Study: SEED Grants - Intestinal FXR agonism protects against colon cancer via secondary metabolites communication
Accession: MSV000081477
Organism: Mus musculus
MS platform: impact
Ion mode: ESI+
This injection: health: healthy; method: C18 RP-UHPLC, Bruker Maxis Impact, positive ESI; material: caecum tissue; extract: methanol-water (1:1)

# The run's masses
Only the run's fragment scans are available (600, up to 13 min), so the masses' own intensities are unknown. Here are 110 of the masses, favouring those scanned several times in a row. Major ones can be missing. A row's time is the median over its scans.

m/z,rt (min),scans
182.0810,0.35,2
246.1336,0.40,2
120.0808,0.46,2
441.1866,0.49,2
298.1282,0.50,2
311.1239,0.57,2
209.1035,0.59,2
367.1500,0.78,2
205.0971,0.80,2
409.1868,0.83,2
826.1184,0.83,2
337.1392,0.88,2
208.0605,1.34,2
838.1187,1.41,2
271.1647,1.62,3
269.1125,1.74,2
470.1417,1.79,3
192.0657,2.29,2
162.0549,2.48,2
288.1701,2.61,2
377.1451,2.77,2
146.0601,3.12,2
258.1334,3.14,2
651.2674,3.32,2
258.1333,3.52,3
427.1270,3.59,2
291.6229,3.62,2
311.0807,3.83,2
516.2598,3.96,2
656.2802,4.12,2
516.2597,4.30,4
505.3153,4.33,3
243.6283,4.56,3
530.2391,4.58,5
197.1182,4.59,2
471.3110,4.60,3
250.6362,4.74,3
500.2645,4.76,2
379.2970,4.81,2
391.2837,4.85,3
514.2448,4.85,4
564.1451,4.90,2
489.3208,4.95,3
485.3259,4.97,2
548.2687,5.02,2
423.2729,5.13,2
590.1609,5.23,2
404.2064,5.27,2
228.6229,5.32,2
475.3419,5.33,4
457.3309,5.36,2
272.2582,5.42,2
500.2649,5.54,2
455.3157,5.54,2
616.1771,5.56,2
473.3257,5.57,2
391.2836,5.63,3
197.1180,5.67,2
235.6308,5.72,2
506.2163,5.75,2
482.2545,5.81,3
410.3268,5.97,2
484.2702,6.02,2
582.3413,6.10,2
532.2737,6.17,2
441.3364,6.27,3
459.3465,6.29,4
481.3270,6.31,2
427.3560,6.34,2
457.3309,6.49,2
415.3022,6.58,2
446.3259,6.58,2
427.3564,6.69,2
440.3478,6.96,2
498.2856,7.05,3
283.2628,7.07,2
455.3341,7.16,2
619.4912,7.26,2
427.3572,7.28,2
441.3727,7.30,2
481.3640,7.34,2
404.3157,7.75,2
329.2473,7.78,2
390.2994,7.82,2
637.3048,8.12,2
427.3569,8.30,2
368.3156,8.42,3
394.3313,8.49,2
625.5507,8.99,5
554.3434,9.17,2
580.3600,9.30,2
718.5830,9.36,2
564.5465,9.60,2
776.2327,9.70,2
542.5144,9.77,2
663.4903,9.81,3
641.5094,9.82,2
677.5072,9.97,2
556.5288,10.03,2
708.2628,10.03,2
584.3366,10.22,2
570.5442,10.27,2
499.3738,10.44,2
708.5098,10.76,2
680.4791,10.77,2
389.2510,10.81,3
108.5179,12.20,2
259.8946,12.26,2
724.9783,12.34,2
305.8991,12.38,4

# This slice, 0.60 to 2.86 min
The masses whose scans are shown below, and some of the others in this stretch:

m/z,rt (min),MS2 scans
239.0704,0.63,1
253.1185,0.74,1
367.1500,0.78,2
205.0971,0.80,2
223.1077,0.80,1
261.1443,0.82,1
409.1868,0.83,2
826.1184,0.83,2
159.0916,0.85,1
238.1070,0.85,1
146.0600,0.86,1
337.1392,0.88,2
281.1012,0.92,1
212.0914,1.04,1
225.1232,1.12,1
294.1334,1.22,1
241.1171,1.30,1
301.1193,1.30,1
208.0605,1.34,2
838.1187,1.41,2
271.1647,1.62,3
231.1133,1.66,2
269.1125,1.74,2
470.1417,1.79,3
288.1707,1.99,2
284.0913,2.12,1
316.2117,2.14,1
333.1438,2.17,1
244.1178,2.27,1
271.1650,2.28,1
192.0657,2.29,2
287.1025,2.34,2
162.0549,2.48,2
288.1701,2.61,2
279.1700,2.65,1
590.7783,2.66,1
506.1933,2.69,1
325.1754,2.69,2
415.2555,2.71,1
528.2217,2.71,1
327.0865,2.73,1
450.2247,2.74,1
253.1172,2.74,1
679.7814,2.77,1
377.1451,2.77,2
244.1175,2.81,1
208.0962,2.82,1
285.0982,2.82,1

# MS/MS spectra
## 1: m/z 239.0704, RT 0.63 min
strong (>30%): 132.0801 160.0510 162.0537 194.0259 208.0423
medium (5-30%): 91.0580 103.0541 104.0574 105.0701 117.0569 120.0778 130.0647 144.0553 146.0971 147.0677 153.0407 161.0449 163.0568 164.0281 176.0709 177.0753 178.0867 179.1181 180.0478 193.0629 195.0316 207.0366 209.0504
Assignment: By mass alone: 144.0553 C8H6N3+, 130.0647 C9H8N+, 103.0541 C8H7+.

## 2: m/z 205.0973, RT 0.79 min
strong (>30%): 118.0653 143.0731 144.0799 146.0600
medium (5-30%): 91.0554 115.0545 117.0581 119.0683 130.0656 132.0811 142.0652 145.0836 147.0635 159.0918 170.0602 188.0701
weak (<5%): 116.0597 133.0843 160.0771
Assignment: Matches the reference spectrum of Tryptophan. Formula C11H12N2O2, ion [M+H]+, structure NC(Cc1c[nH]c2ccccc12)C(=O)O.
Fragment ions:
115.0545: C9H7+ (C2H6N2O2 lost)
117.0581: C8H7N+•
118.0653: C8H8N+ from *c1c[nH]c2ccccc12
130.0656: C9H8N+ indolylmethyl (quinolinium)
132.0811: C9H10N+ from *Cc1c[nH]c2ccccc12
142.0652: C10H8N+ (CH5NO2 lost)
143.0731: C10H9N+•
144.0799: C10H10N+ (CH3NO2 lost)
146.0600: C9H8NO+ (C2H5NO lost)
159.0918: C10H11N2+ tryptophan immonium
170.0602: C11H8NO+ (H2O + NH3 lost)
188.0701: C11H10NO2+ (NH3 lost)

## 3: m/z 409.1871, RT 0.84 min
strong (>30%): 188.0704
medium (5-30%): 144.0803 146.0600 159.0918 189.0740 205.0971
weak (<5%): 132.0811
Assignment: The ion is C22H25N4O4+. (p = 0.99).
Fragment ions:
144.0803: C10H10N+
146.0600: C9H8NO+
159.0918: C10H11N2+
188.0704: C11H10NO2+
205.0971: C11H13N2O2+

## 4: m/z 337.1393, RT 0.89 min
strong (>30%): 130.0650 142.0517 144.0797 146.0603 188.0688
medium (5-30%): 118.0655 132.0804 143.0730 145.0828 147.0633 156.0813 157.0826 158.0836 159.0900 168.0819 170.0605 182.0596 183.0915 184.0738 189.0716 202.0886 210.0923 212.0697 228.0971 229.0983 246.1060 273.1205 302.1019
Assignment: Ion C16H21N2O6+, likely [M+H]+ of C16H20N2O6; structure open. (p = 0.98).
Fragment ions:
118.0655: C8H8N+
130.0650: C9H8N+
132.0804: C9H10N+
142.0517: C9H6N2+•
146.0603: C9H8NO+ (C7H13NO5 lost)
156.0813: C11H10N+ (C5H11NO6 lost)
170.0605: C11H8NO+ (C5H13NO5 lost)
182.0596: C12H8NO+
183.0915: C12H11N2+ (C4H10O6 lost)
210.0923: C14H12NO+
212.0697: C13H10NO2+
302.1019: C16H16NO5+ (H2O + NH3 lost)
Ranked candidates for C16H20N2O6 [M+H]+:
0.11 NC(Cc1cn(C2OCC(O)C(O)C2O)c2ccccc12)C(=O)O
0.09 NC(Cc1cn(C2OC(CO)C(O)C2O)c2ccccc12)C(=O)O (in silico)
0.08 O=C(O)C1Cc2c([nH]c3ccccc23)C(C(O)C(O)C(O)CO)N1
0.07 NC(Cc1c(C2OCC(O)C(O)C2O)[nH]c2ccccc12)C(=O)O
0.65 not listed

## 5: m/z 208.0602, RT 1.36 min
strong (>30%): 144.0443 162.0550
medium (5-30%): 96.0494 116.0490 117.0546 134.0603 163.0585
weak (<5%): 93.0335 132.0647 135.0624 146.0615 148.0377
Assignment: Ion C10H10NO4+, likely [M+H]+ of C10H9NO4; structure open. (p = 0.99).
Fragment ions:
116.0490: C8H6N+ (C2H4O4 lost)
134.0603: C8H8NO+ (C2H2O3 lost)
144.0443: C9H6NO+ (CH2O2 + H2O lost)
162.0550: C9H8NO2+ (CH2O2 lost)
Ranked candidates for C10H9NO4 [M+H]+:
0.14 2-(7-hydroxy-2-oxo-1,3-dihydroindol-3-yl)acetic acid, O=C(O)CC1C(=O)Nc2c(O)cccc21
0.05 2-(6-hydroxy-2-oxo-1,3-dihydroindol-3-yl)acetic acid, O=C(O)CC1C(=O)Nc2cc(O)ccc21
0.03 2-(5-hydroxy-2-oxo-1,3-dihydroindol-3-yl)acetic acid, O=C(O)CC1C(=O)Nc2ccc(O)cc21 (in silico)
0.78 not listed

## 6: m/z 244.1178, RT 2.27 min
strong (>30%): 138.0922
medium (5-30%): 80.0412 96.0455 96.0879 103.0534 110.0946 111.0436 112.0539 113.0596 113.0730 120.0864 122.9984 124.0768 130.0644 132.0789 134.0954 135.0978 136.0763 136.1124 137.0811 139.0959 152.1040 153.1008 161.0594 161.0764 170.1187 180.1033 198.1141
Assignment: Ion formula probably C11H18NO5+. This scan alone may not settle the call. (p = 0.78).
Fragment ions:
103.0534: C8H7+
111.0436: C6H7O2+ (C5H11NO3 lost)
113.0596: C6H9O2+ (C5H9NO3 lost)
130.0644: C9H8N+
136.0763: C8H10NO+ (C3H8O4 lost)
136.1124: C9H14N+ (C2H4O5 lost)
137.0811: C5H13O4+ (C6H5NO lost)
138.0922: C8H12NO+ (C3H6O4 lost)
161.0594: C10H9O2+

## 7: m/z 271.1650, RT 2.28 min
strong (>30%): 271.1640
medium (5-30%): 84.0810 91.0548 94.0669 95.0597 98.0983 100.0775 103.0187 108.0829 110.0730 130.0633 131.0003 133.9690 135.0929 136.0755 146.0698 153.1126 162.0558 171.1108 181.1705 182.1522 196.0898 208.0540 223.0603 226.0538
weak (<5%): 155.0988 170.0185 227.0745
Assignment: Ion formula probably C13H23N2O4+. Another ion of the same compound would help confirm this.

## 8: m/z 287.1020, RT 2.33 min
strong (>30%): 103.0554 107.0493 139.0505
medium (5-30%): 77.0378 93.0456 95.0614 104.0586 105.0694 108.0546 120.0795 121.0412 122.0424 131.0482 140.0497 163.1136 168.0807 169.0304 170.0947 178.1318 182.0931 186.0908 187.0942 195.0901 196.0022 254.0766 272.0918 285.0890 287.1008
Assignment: Ion formula probably C15H15N2O4+. (p = 0.54).
Fragment ions:
77.0378: C6H5+
93.0456: C5H5N2+ (C10H10O4 lost)
105.0694: C8H9+ (C7H6N2O4 lost)
107.0493: C7H7O+ (C8H8N2O3 lost)
131.0482: C9H7O+ (C6H8N2O3 lost)
139.0505: C6H7N2O2+ (C9H8O2 lost)
140.0497: C10H6N+ (C5H9NO4 lost)
168.0807: C12H10N+ (C3H5NO4 lost)
186.0908: C12H12NO+ (C3H3NO3 lost)
287.1008: precursor

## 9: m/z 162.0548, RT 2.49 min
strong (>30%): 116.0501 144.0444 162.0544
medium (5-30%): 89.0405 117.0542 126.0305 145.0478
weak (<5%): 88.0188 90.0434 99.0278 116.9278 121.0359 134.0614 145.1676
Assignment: Ion C9H8NO2+, likely [M+H]+ of C9H7NO2; structure open. This scan alone may not settle the call. (p = 0.93).
Fragment ions:
116.0501: C8H6N+ (CH2O2 lost)
144.0444: C9H6NO+ (H2O lost)
162.0544: precursor
Ranked candidates for C9H7NO2 [M+H]+:
0.12 2,8-Quinolinediol, O=c1ccc2cccc(O)c2[nH]1
0.04 quinoline-2,6-diol, Oc1ccc2nc(O)ccc2c1
0.04 Quinoline-4,8-diol, Oc1ccnc2c(O)cccc12
0.80 not listed

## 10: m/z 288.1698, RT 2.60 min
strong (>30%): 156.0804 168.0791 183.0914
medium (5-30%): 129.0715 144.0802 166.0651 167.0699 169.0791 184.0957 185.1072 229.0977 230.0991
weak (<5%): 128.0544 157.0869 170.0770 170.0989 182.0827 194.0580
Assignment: Ion C16H22N3O2+, likely [M+H]+ of C16H21N3O2; structure open. This scan alone may not settle the call. (p = 0.73).
Fragment ions:
144.0802: C10H10N+ (C6H12N2O2 lost)
156.0804: C11H10N+ (C5H12N2O2 lost)
183.0914: C12H11N2+ (C4H11NO2 lost)
185.1072: C12H13N2+ (C4H9NO2 lost)
229.0977: C13H13N2O2+ (C3H9N lost)

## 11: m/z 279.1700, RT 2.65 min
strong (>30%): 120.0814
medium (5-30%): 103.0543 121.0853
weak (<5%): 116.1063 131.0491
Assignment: [M+H]+ of C15H22N2O3; a weak lead is 2-[[(2S)-2-amino-3-phenylpropanoyl]amino]hexanoic acid, CCCCC(NC(=O)C(N)Cc1ccccc1)C(=O)O or something close to it. (p = 0.52).
Fragment ions:
103.0543: C8H7+ (C7H16N2O3 lost)
120.0814: C8H10N+ (C7H13NO3 lost)

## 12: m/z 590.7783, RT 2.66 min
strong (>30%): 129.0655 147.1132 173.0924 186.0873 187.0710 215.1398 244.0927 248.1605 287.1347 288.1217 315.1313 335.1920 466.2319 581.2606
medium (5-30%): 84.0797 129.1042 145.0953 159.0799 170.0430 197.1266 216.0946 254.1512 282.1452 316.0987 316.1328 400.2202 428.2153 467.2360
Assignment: By mass alone: 173.0924 C7H13N2O3+, 147.1132 C6H15N2O2+, 129.0655 C5H9N2O2+.

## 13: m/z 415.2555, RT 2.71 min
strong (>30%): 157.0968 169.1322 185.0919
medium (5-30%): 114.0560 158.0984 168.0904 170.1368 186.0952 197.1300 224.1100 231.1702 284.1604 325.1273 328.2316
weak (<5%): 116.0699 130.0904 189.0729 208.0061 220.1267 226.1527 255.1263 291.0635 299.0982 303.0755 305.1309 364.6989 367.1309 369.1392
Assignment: Ion formula probably C19H35N4O6+. This scan alone may not settle the call. (p = 0.76).
Fragment ions:
116.0699: C5H10NO2+
157.0968: C7H13N2O2+
185.0919: C8H13N2O3+
231.1702: C11H23N2O3+ (C8H12N2O3 lost)
284.1604: C13H22N3O4+ (C6H13NO2 lost)

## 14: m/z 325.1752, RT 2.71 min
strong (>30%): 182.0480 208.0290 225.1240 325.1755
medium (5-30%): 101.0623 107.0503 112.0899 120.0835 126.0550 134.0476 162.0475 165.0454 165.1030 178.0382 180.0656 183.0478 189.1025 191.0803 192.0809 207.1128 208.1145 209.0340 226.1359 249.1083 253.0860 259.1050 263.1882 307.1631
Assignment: Ion formula probably C16H25N2O5+. This scan alone may not settle the call.

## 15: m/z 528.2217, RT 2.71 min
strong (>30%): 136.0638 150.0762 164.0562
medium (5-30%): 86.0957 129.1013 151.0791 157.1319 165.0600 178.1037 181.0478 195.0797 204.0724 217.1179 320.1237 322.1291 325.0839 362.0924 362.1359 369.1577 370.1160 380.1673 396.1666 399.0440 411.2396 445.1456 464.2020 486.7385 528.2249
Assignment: By mass alone: 150.0762 C5H12NO4+.

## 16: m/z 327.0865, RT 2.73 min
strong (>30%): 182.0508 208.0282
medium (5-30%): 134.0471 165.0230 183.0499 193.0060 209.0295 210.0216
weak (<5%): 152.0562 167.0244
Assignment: Ion C11H15N6O4S+, likely [M+H]+ of C11H14N6O4S; structure open. (p = 0.74).
Fragment ions:
165.0230: C6H5N4S+ (C5H10N2O4 lost)
182.0508: C8H10N2OS+•
193.0060: C8H5N2O2S+ (C3H10N4O2 lost)
208.0282: C7H6N5OS+ (C4H9NO3 lost)
Ranked candidates for C11H14N6O4S [M+H]+:
0.50 CSc1nc(NC(=O)NC(C(=O)O)C(C)O)c2[nH]cnc2n1
0.50 not listed

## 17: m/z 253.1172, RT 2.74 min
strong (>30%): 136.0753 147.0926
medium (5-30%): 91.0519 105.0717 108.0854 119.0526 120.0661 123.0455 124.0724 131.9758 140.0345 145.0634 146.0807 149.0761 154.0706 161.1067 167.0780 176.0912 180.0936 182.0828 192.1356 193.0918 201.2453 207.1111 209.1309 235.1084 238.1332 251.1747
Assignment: Ion formula probably C12H17N2O4+. (p = 0.54).
Fragment ions:
120.0661: C4H10NO3+ (C8H7NO lost)
136.0753: C8H10NO+ (C4H7NO3 lost)
140.0345: C6H6NO3+ (C6H11NO lost)
146.0807: C6H12NO3+ (C6H5NO lost)
147.0926: C9H11N2+ (C3H6O4 lost)
161.1067: C10H13N2+ (C2H4O4 lost)
176.0912: C7H14NO4+ (C5H3N lost)
235.1084: C12H15N2O3+ (H2O lost)
Ranked candidates for C12H16N2O4 [M+H]+:
0.10 CC(N)C(=O)NC(Cc1ccc(O)cc1)C(=O)O
0.90 not listed

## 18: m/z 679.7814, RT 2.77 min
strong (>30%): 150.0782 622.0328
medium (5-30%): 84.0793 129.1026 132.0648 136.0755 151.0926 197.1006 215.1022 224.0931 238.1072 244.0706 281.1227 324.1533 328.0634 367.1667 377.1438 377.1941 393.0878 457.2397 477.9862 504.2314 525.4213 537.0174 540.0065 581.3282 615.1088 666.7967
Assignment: By mass alone: 136.0755 C8H10NO+, 129.1026 C6H13N2O+.

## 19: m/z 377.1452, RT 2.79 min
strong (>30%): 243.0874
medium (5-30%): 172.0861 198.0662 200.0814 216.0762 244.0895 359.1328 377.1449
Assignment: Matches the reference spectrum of Riboflavin. Formula C17H20N4O6, ion [M+H]+, structure Cc1cc2nc3c(=O)[nH]c(=O)nc-3n(CC(O)C(O)C(O)CO)c2cc1C. A positional isomer or stereoisomer could give the same spectrum.
Fragment ions:
172.0861: C10H10N3+
198.0662: C11H8N3O+ (C6H13NO5 lost)
200.0814: C11H10N3O+ (C6H11NO5 lost)
216.0762: C11H10N3O2+ (C6H11NO4 lost)
243.0874: C12H11N4O2+ from *n1c2nc(=O)[nH]c(=O)c-2nc2cc(C)c(C)cc21
377.1449: precursor

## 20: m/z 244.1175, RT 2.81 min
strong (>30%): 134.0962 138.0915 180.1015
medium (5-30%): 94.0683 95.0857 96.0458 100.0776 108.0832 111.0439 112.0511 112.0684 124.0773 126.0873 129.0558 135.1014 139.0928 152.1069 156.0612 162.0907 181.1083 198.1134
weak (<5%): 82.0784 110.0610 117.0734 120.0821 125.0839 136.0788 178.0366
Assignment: Ion C11H18NO5+, likely [M+H]+ of C11H17NO5; structure open. (p = 0.86).
Fragment ions:
95.0857: C7H11+ (C4H7NO5 lost)
110.0610: C6H8NO+ (C5H10O4 lost)
111.0439: C6H7O2+ (C5H11NO3 lost)
134.0962: C9H12N+ (C2H6O5 lost)
138.0915: C8H12NO+ (C3H6O4 lost)
152.1069: C9H14NO+ (C2H4O4 lost)
162.0907: C10H12NO+
180.1015: C10H14NO2+ (CH2O2 + H2O lost)
198.1134: C10H16NO3+ (CH2O2 lost)

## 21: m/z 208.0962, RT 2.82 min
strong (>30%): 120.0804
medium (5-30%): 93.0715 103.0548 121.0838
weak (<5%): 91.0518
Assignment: [M+H]+ of C11H13NO3, probably N-acetylphenylalanine, CC(=O)NC(Cc1ccccc1)C(=O)O. (p = 0.76). Class: Carboxylic acids and derivatives. This scan alone may not settle the call.
Fragment ions:
103.0548: C8H7+ (C3H7NO3 lost)
120.0804: C8H10N+ phenylalanine immonium
Ranked candidates for C11H13NO3 [M+H]+:
0.76 N-acetylphenylalanine, CC(=O)NC(Cc1ccccc1)C(=O)O
0.24 not listed

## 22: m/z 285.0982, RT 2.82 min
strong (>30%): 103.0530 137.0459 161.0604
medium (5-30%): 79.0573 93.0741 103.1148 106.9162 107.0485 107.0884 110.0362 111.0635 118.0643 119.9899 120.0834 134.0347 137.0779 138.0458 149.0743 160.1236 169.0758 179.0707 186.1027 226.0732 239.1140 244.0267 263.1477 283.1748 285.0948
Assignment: Ion formula probably C14H13N4O3+. (p = 0.56).
Fragment ions:
107.0485: C7H7O+ (C7H6N4O2 lost)
110.0362: C6H6O2+•
118.0643: C8H8N+ (C6H5N3O3 lost)
134.0347: C6H4N3O+ (C8H9NO2 lost)
137.0459: C5H5N4O+ (C9H8O2 lost)
138.0458: C11H6+•
161.0604: C10H9O2+ (C4H4N4O lost)
169.0758: C11H9N2+ (C3H4N2O3 lost)
179.0707: C10H11O3+ (C4H2N4 lost)
186.1027: C11H12N3+ (C3HNO3 lost)
285.0948: precursor

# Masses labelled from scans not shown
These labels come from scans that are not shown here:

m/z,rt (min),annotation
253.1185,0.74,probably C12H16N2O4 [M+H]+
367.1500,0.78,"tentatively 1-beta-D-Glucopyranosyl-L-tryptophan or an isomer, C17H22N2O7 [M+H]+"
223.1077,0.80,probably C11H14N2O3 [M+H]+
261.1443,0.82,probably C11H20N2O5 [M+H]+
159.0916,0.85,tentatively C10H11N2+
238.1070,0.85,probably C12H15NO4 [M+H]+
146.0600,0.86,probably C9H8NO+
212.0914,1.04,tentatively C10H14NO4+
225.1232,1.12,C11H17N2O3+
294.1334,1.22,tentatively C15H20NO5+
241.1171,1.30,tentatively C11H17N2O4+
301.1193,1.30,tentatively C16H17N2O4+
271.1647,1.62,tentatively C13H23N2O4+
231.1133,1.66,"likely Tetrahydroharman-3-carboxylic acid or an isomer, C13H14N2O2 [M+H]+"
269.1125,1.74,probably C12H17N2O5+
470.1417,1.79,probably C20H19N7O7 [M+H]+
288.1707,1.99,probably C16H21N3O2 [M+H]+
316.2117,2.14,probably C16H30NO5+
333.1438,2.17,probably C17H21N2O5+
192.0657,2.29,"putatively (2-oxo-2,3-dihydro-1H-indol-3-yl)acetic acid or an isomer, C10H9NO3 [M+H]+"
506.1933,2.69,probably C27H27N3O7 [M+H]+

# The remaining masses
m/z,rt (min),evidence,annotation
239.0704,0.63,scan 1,not assigned
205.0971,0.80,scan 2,"putatively Tryptophan, C11H12N2O2 [M+H]+"
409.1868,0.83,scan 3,C22H25N4O4+
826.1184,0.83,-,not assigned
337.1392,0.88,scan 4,probably C16H20N2O6 [M+H]+
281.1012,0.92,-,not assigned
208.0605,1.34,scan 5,probably C10H9NO4 [M+H]+
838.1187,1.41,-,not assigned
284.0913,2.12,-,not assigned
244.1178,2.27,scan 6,tentatively C11H18NO5+
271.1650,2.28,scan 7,tentatively C13H23N2O4+
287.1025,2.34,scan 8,tentatively C15H15N2O4+
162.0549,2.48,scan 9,probably C9H7NO2 [M+H]+
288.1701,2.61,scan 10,probably C16H21N3O2 [M+H]+
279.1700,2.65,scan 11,"tentatively 2-[[(2S)-2-amino-3-phenylpropanoyl]amino]hexanoic acid or an isomer, C15H22N2O3 [M+H]+"
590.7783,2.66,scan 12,not assigned
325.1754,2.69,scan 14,tentatively C16H25N2O5+
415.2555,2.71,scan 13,tentatively C19H35N4O6+
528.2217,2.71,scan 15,not assigned
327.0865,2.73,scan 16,probably C11H14N6O4S [M+H]+
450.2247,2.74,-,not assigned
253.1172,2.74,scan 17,tentatively C12H17N2O4+
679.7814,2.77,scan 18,not assigned
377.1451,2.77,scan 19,"putatively Riboflavin, C17H20N4O6 [M+H]+"
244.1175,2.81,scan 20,probably C11H17NO5 [M+H]+
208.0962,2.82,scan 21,"likely N-acetylphenylalanine, C11H13NO3 [M+H]+"
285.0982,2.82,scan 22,tentatively C14H13N4O3+